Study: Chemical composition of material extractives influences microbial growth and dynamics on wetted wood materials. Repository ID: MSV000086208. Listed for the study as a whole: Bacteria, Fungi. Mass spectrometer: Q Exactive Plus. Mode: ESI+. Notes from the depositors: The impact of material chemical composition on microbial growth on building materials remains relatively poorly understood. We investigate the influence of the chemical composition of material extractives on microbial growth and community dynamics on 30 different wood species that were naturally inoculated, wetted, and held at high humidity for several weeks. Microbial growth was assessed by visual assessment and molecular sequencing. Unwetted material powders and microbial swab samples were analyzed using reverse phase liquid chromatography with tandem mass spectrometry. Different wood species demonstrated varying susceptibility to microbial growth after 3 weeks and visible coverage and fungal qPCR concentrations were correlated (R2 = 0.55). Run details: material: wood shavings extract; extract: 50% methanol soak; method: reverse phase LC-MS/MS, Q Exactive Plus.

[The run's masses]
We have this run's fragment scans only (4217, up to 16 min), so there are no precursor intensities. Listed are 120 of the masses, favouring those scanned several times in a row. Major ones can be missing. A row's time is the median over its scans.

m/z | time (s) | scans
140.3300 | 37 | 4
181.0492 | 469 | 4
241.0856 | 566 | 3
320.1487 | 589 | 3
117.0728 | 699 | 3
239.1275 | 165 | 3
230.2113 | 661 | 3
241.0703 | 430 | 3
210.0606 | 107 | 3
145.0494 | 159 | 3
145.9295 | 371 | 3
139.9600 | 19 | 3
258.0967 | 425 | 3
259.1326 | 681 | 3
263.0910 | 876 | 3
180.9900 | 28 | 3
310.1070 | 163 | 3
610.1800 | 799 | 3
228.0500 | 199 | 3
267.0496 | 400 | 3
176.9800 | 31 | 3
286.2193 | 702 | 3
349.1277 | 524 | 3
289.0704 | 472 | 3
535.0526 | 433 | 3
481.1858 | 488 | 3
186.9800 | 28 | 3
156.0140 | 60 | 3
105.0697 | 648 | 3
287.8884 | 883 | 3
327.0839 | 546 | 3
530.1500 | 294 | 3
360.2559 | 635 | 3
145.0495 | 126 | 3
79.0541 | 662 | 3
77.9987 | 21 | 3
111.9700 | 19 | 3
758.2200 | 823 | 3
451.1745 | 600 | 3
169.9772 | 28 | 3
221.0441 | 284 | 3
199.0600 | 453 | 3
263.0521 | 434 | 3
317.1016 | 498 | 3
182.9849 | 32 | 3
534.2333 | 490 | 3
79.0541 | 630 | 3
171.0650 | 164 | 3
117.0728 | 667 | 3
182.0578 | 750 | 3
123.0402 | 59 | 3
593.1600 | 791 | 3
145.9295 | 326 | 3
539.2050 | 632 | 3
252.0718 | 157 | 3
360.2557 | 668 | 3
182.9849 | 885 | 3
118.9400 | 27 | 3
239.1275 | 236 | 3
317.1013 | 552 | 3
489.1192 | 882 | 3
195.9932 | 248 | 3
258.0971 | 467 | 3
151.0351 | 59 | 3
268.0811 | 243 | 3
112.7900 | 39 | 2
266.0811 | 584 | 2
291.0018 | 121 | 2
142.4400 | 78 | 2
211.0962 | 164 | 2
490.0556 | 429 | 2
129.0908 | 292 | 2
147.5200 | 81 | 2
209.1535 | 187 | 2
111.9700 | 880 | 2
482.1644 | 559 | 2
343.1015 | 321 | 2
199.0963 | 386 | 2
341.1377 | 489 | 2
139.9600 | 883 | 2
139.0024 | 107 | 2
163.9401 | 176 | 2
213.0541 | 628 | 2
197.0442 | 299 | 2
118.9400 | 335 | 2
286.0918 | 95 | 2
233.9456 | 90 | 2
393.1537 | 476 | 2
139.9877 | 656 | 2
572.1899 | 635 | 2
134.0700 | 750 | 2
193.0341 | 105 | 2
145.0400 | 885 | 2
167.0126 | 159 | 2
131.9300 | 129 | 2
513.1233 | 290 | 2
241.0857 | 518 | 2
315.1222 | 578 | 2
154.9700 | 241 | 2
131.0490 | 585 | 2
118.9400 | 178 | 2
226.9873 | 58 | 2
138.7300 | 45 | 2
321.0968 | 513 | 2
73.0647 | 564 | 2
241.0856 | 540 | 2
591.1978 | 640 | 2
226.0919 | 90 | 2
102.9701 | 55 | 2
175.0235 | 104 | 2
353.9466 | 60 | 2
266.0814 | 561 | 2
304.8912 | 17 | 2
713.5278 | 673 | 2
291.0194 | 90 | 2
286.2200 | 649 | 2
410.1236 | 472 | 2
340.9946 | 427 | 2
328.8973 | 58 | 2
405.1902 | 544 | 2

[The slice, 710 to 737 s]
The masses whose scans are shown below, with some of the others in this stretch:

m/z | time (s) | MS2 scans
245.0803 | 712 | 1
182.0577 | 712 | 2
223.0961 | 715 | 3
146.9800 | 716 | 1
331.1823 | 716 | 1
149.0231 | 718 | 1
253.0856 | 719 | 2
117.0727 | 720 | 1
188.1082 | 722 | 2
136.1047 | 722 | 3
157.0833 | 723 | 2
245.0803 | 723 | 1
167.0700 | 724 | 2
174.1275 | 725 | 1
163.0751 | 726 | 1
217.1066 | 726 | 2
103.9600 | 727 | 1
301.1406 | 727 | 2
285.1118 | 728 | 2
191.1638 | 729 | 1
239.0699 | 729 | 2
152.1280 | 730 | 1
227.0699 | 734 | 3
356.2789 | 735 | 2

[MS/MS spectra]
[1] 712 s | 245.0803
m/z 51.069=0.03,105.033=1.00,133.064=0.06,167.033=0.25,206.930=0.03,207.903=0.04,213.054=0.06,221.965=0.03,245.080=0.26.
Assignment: Ion formula C14H13O4+; adduct and structure open. Estimated probability 1.00.
Annotated peaks: 245.080 = precursor; 213.054 = C13H9O3+ (loss of CH4O); 167.033 = C8H7O4+ (loss of C6H6); 133.064 = C9H9O+; 105.033 = C7H5O+

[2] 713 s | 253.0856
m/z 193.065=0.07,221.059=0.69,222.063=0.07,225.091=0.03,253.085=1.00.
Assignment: Ion formula C16H13O3+; adduct and structure open. Estimated probability 0.99.
Annotated peaks: 253.085 = precursor; 221.059 = C15H9O2+ (loss of CH4O); 193.065 = C14H9O+ (loss of C2H4O2)

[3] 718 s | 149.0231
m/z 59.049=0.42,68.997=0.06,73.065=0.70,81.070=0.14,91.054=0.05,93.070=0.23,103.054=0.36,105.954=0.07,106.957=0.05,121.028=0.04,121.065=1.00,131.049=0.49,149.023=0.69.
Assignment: Ion formula C8H5O3+; adduct and structure open. This scan alone may not settle the call. Some main peaks are unassigned, so the spectrum may be mixed.

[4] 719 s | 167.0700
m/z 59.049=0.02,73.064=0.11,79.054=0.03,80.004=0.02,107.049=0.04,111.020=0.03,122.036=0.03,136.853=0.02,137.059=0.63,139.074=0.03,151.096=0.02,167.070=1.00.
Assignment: Ion C9H11O3+, likely [M+H]+ of C9H10O3; structure open. Estimated probability 0.73.
Annotated peaks: 167.070 = precursor; 139.074 = C8H11O2+ (loss of CO); 137.059 = C8H9O2+ (loss of CH2O); 107.049 = C7H7O+ (loss of C2H4O2); 79.054 = C6H7+ (loss of C3H4O3)

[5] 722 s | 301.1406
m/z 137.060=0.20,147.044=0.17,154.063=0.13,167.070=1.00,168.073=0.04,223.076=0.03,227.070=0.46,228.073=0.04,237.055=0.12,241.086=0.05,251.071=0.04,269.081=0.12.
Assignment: Tentative composition C16H22NaO4+. Estimated probability 0.68.
Annotated peaks: 227.070 = C12H12NaO3+ (loss of C4H10O); 167.070 = C9H11O3+; 147.044 = C9H7O2+; 137.060 = C8H9O2+

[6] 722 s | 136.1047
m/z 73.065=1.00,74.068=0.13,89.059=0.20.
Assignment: [M+H]+ of C6H14O3, probably 2-(2-Ethoxyethoxy)ethanol, CCOCCOCCO. Estimated probability 0.71. Likely class: Organooxygen compounds. What was isolated is the M+1 isotope of that ion.

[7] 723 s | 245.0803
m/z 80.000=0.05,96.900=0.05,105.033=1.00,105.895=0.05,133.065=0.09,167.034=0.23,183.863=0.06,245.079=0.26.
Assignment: Ion formula C14H13O4+; adduct and structure open. Estimated probability 1.00.
Annotated peaks: 245.079 = precursor; 167.034 = C8H7O4+ (loss of C6H6); 133.065 = C9H9O+; 105.033 = C7H5O+

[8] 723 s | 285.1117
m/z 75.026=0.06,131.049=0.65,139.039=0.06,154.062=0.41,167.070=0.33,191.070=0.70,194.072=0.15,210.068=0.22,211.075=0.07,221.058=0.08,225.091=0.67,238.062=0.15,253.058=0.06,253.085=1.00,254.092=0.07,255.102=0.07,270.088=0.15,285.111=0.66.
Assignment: Ion formula C17H17O4+; adduct and structure open. Estimated probability 1.00.
Annotated peaks: 285.111 = precursor; 255.102 = C16H15O3+ (loss of CH2O); 253.085 = C16H13O3+ (loss of CH4O); 225.091 = C15H13O2+ (loss of C2H4O2); 221.058 = C15H9O2+; 211.075 = C14H11O2+ (loss of C3H6O2); 191.070 = C11H11O3+ (loss of C6H6O); 167.070 = C9H11O3+; 139.039 = C7H7O3+; 131.049 = C9H7O+

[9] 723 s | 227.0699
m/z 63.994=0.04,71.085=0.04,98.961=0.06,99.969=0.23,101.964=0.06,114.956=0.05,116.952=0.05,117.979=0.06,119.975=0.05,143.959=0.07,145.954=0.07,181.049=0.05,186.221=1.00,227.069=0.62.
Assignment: Tentative composition C14H11O3+. This ion alone may not settle the call. Some main peaks are unassigned, so the spectrum may be mixed.

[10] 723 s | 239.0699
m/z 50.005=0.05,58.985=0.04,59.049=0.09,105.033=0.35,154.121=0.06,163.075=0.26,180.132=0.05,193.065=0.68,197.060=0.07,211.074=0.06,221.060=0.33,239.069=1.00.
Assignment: Ion C15H11O3+, likely [M+H]+ of C15H10O3; structure open. Estimated probability 0.99.
Candidates for C15H10O3 [M+H]+, with the chance of each: 2-(Hydroxymethyl)anthraquinone, O=C1c2ccccc2C(=O)c2cc(CO)ccc21 0.14; 1-Hydroxy-2-methylanthraquinone, Cc1ccc2c(c1O)C(=O)c1ccccc1C2=O 0.03; something else 0.83
Annotated peaks: 239.069 = precursor; 221.060 = C15H9O2+ (loss of H2O); 211.074 = C14H11O2+ (loss of CO); 197.060 = C13H9O2+ (loss of C2H2O); 193.065 = C14H9O+ (loss of CH2O2); 105.033 = C7H5O+

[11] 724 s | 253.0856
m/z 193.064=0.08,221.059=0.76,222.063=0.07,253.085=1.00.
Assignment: Ion formula C16H13O3+; adduct and structure open. Estimated probability 0.99.
Annotated peaks: 253.085 = precursor; 221.059 = C15H9O2+ (loss of CH4O); 193.064 = C14H9O+ (loss of C2H4O2)

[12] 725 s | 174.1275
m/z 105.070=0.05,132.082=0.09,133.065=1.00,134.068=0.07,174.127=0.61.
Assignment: Tentative composition C12H16N+. Some main peaks are unassigned, so the spectrum may be mixed.

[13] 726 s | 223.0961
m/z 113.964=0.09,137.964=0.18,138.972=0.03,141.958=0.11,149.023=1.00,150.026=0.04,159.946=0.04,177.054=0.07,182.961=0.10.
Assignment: Tentatively Diethyl phthalate, CCOC(=O)c1ccccc1C(=O)OCC (C12H14O4, [M+H]+). Estimated probability 0.58.
Candidates for C12H14O4 [M+H]+, with the chance of each: Diethyl phthalate, CCOC(=O)c1ccccc1C(=O)OCC 0.58; something else 0.42
Annotated peaks: 177.054 = C10H9O3+ (loss of C2H6O); 149.023 = C8H5O3+ (loss of C4H10O)

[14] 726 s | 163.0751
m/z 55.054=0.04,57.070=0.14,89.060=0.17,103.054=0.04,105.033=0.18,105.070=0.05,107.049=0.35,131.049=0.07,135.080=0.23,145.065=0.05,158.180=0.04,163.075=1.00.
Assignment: Ion formula C10H11O2+; adduct and structure open. Estimated probability 0.99.
Annotated peaks: 163.075 = precursor; 145.065 = C10H9O+ (loss of H2O); 135.080 = C9H11O+ (loss of CO); 131.049 = C9H7O+ (loss of CH4O); 107.049 = C7H7O+ (loss of C3H4O); 105.070 = C8H9+ (loss of C2H2O2); 105.033 = C7H5O+ (loss of C3H6O); 103.054 = C8H7+ (loss of C2H4O2); 55.054 = C4H7+

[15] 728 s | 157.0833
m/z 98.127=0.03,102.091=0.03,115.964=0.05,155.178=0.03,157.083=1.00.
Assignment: Tentative composition C6H14NaO3+. This ion alone may not settle the call.

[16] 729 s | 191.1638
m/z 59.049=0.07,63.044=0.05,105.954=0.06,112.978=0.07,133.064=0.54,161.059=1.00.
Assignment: Ion formula C10H23O3+; adduct and structure open. This scan alone may not settle the call. Some main peaks are unassigned, so the spectrum may be mixed.

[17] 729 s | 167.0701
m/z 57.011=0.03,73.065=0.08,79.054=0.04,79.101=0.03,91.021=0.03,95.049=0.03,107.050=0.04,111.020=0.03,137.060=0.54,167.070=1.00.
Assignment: Ion C9H11O3+, likely [M+H]+ of C9H10O3; structure open. Estimated probability 0.72.
Annotated peaks: 167.070 = precursor; 137.060 = C8H9O2+ (loss of CH2O); 107.050 = C7H7O+ (loss of C2H4O2); 95.049 = C6H7O+ (loss of C3H4O2); 79.054 = C6H7+ (loss of C3H4O3)

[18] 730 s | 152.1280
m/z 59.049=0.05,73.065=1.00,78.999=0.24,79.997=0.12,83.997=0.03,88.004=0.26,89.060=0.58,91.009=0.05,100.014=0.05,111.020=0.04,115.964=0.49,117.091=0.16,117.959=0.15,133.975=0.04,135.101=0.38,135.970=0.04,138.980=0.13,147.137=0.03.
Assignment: Tentatively 2-(2-Ethoxyethoxy)ethanol, CCOCCOCCO (C6H14O3, [M+NH4]+). Estimated probability 0.58.
Candidates for C6H14O3 [M+NH4]+, with the chance of each: 2-(2-Ethoxyethoxy)ethanol, CCOCCOCCO 0.58; something else 0.42
Annotated peaks: 135.101 = C6H15O3+ (loss of NH3); 117.091 = C6H13O2+ (loss of H2O + NH3); 89.060 = C4H9O2+; 73.065 = C4H9O+; 59.049 = C3H7O+

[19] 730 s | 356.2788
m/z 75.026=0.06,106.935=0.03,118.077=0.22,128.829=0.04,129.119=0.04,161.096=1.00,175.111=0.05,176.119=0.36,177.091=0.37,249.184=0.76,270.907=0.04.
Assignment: Tentatively 1,4-bis(2-tert-butylperoxypropan-2-yl)benzene, CC(C)(C)OOC(C)(C)c1ccc(C(C)(C)OOC(C)(C)C)cc1 (C20H34O4, [M+NH4]+). Estimated probability 0.56.
Candidates for C20H34O4 [M+NH4]+, with the chance of each: 1,4-bis(2-tert-butylperoxypropan-2-yl)benzene, CC(C)(C)OOC(C)(C)c1ccc(C(C)(C)OOC(C)(C)C)cc1 0.56; something else 0.44
Annotated peaks: 177.091 = C11H13O2+; 175.111 = C12H15O+; 161.096 = C11H13O+

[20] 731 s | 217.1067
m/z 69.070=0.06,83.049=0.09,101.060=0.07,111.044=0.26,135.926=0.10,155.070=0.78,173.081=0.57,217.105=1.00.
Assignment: Tentative composition C10H17O5+. This scan alone may not settle the call. Estimated probability 0.71.
Candidates, with the chance of each: Lactone G (AA-DEG), O=C1CCCCC(=O)OCCOCCO1 as [M+H]+ 0.42; bis(2-hydroxyethyl) hexanedioate, O=C(CCCCC(=O)OCCO)OCCO as [M+H-H2O]+ 0.05; 6-[2-(2-hydroxyethoxy)ethoxy]-6-oxohexanoic acid, O=C(O)CCCCC(=O)OCCOCCO as [M+H-H2O]+ 0.04; something else 0.49
Annotated peaks: 217.105 = precursor; 173.081 = C8H13O4+ (loss of C2H4O); 155.070 = C8H11O3+ (loss of C2H6O2); 111.044 = C6H7O2+; 101.060 = C5H9O2+; 83.049 = C5H7O+; 69.070 = C5H9+

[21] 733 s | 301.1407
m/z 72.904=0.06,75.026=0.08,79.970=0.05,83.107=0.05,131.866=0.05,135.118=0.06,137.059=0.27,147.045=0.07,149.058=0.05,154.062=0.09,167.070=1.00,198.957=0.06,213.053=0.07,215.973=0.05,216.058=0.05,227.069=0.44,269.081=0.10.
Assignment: Tentative composition C16H22NaO4+. Estimated probability 0.68.
Annotated peaks: 227.069 = C12H12NaO3+ (loss of C4H10O); 213.053 = C11H10NaO3+ (loss of C5H12O); 167.070 = C9H11O3+; 147.045 = C9H7O2+; 137.059 = C8H9O2+; 135.118 = C10H15+

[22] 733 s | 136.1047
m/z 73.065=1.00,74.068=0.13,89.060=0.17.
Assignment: Tentatively 2-(2-Ethoxyethoxy)ethanol, CCOCCOCCO (C6H14O3, [M+H]+). What was isolated is the M+1 isotope of that ion. Estimated probability 0.65.

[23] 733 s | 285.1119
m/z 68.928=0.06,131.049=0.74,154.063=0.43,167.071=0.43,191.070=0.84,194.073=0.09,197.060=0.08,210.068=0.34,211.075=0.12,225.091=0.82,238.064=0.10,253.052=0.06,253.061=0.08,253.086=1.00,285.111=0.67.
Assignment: Ion formula C17H17O4+; adduct and structure open. Estimated probability 1.00.
Annotated peaks: 285.111 = precursor; 253.086 = C16H13O3+ (loss of CH4O); 225.091 = C15H13O2+ (loss of C2H4O2); 211.075 = C14H11O2+ (loss of C3H6O2); 197.060 = C13H9O2+ (loss of C4H8O2); 191.070 = C11H11O3+ (loss of C6H6O); 167.071 = C9H11O3+; 131.049 = C9H7O+

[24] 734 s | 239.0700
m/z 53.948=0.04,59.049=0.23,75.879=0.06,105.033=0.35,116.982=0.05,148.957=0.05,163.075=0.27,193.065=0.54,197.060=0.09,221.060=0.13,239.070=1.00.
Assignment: Ion C15H11O3+, likely [M+H]+ of C15H10O3; structure open. Estimated probability 0.98.
Candidates for C15H10O3 [M+H]+, with the chance of each: 2-(Hydroxymethyl)anthraquinone, O=C1c2ccccc2C(=O)c2cc(CO)ccc21 0.14; 1-Hydroxy-2-methylanthraquinone, Cc1ccc2c(c1O)C(=O)c1ccccc1C2=O 0.03; something else 0.83
Annotated peaks: 239.070 = precursor; 221.060 = C15H9O2+ (loss of H2O); 197.060 = C13H9O2+ (loss of C2H2O); 193.065 = C14H9O+ (loss of CH2O2); 105.033 = C7H5O+

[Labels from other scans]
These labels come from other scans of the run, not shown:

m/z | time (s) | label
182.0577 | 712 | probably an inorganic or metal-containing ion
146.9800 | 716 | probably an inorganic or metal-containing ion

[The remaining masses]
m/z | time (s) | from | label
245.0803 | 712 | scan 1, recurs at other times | C14H13O4+ (perhaps background, or a peak's tail)
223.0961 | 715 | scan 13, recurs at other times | tentatively Diethyl phthalate, C12H14O4 [M+H]+, usually a lab contaminant (perhaps background, or a peak's tail)
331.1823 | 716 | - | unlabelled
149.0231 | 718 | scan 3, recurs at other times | probably C8H5O3+ (the spectrum may be mixed) (perhaps background, or a peak's tail)
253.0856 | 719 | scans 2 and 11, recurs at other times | C16H13O3+ (perhaps background, or a peak's tail)
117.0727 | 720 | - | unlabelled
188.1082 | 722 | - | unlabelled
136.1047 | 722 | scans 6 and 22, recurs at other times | perhaps an isotope peak of C6H15O3+ (perhaps background, or a peak's tail)
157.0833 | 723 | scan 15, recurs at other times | tentatively C6H14NaO3+ (perhaps background, or a peak's tail)
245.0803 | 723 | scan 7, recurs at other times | C14H13O4+ (perhaps background, or a peak's tail)
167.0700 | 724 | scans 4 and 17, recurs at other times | probably C9H10O3 [M+H]+ (perhaps background, or a peak's tail)
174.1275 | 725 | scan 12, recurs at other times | tentatively C12H16N+ (the spectrum may be mixed) (perhaps background, or a peak's tail)
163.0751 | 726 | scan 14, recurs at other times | C10H11O2+ (perhaps background, or a peak's tail)
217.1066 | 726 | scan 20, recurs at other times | tentatively C10H17O5+ (perhaps background, or a peak's tail)
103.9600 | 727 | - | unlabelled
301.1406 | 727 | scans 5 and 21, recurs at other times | tentatively C16H22NaO4+ (perhaps background, or a peak's tail)
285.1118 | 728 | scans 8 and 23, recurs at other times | C17H17O4+ (perhaps background, or a peak's tail)
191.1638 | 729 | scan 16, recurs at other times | probably C10H23O3+ (the spectrum may be mixed) (perhaps background, or a peak's tail)
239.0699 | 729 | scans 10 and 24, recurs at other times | probably C15H10O3 [M+H]+ (perhaps background, or a peak's tail)
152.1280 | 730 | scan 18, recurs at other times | tentatively 2-(2-Ethoxyethoxy)ethanol, C6H14O3 [M+NH4]+, usually a lab contaminant (perhaps background, or a peak's tail)
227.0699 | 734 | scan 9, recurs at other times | tentatively C14H11O3+ (the spectrum may be mixed) (perhaps background, or a peak's tail)
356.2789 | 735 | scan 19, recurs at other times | tentatively 1,4-bis(2-tert-butylperoxypropan-2-yl)benzene, C20H34O4 [M+NH4]+, usually a lab contaminant (perhaps background, or a peak's tail)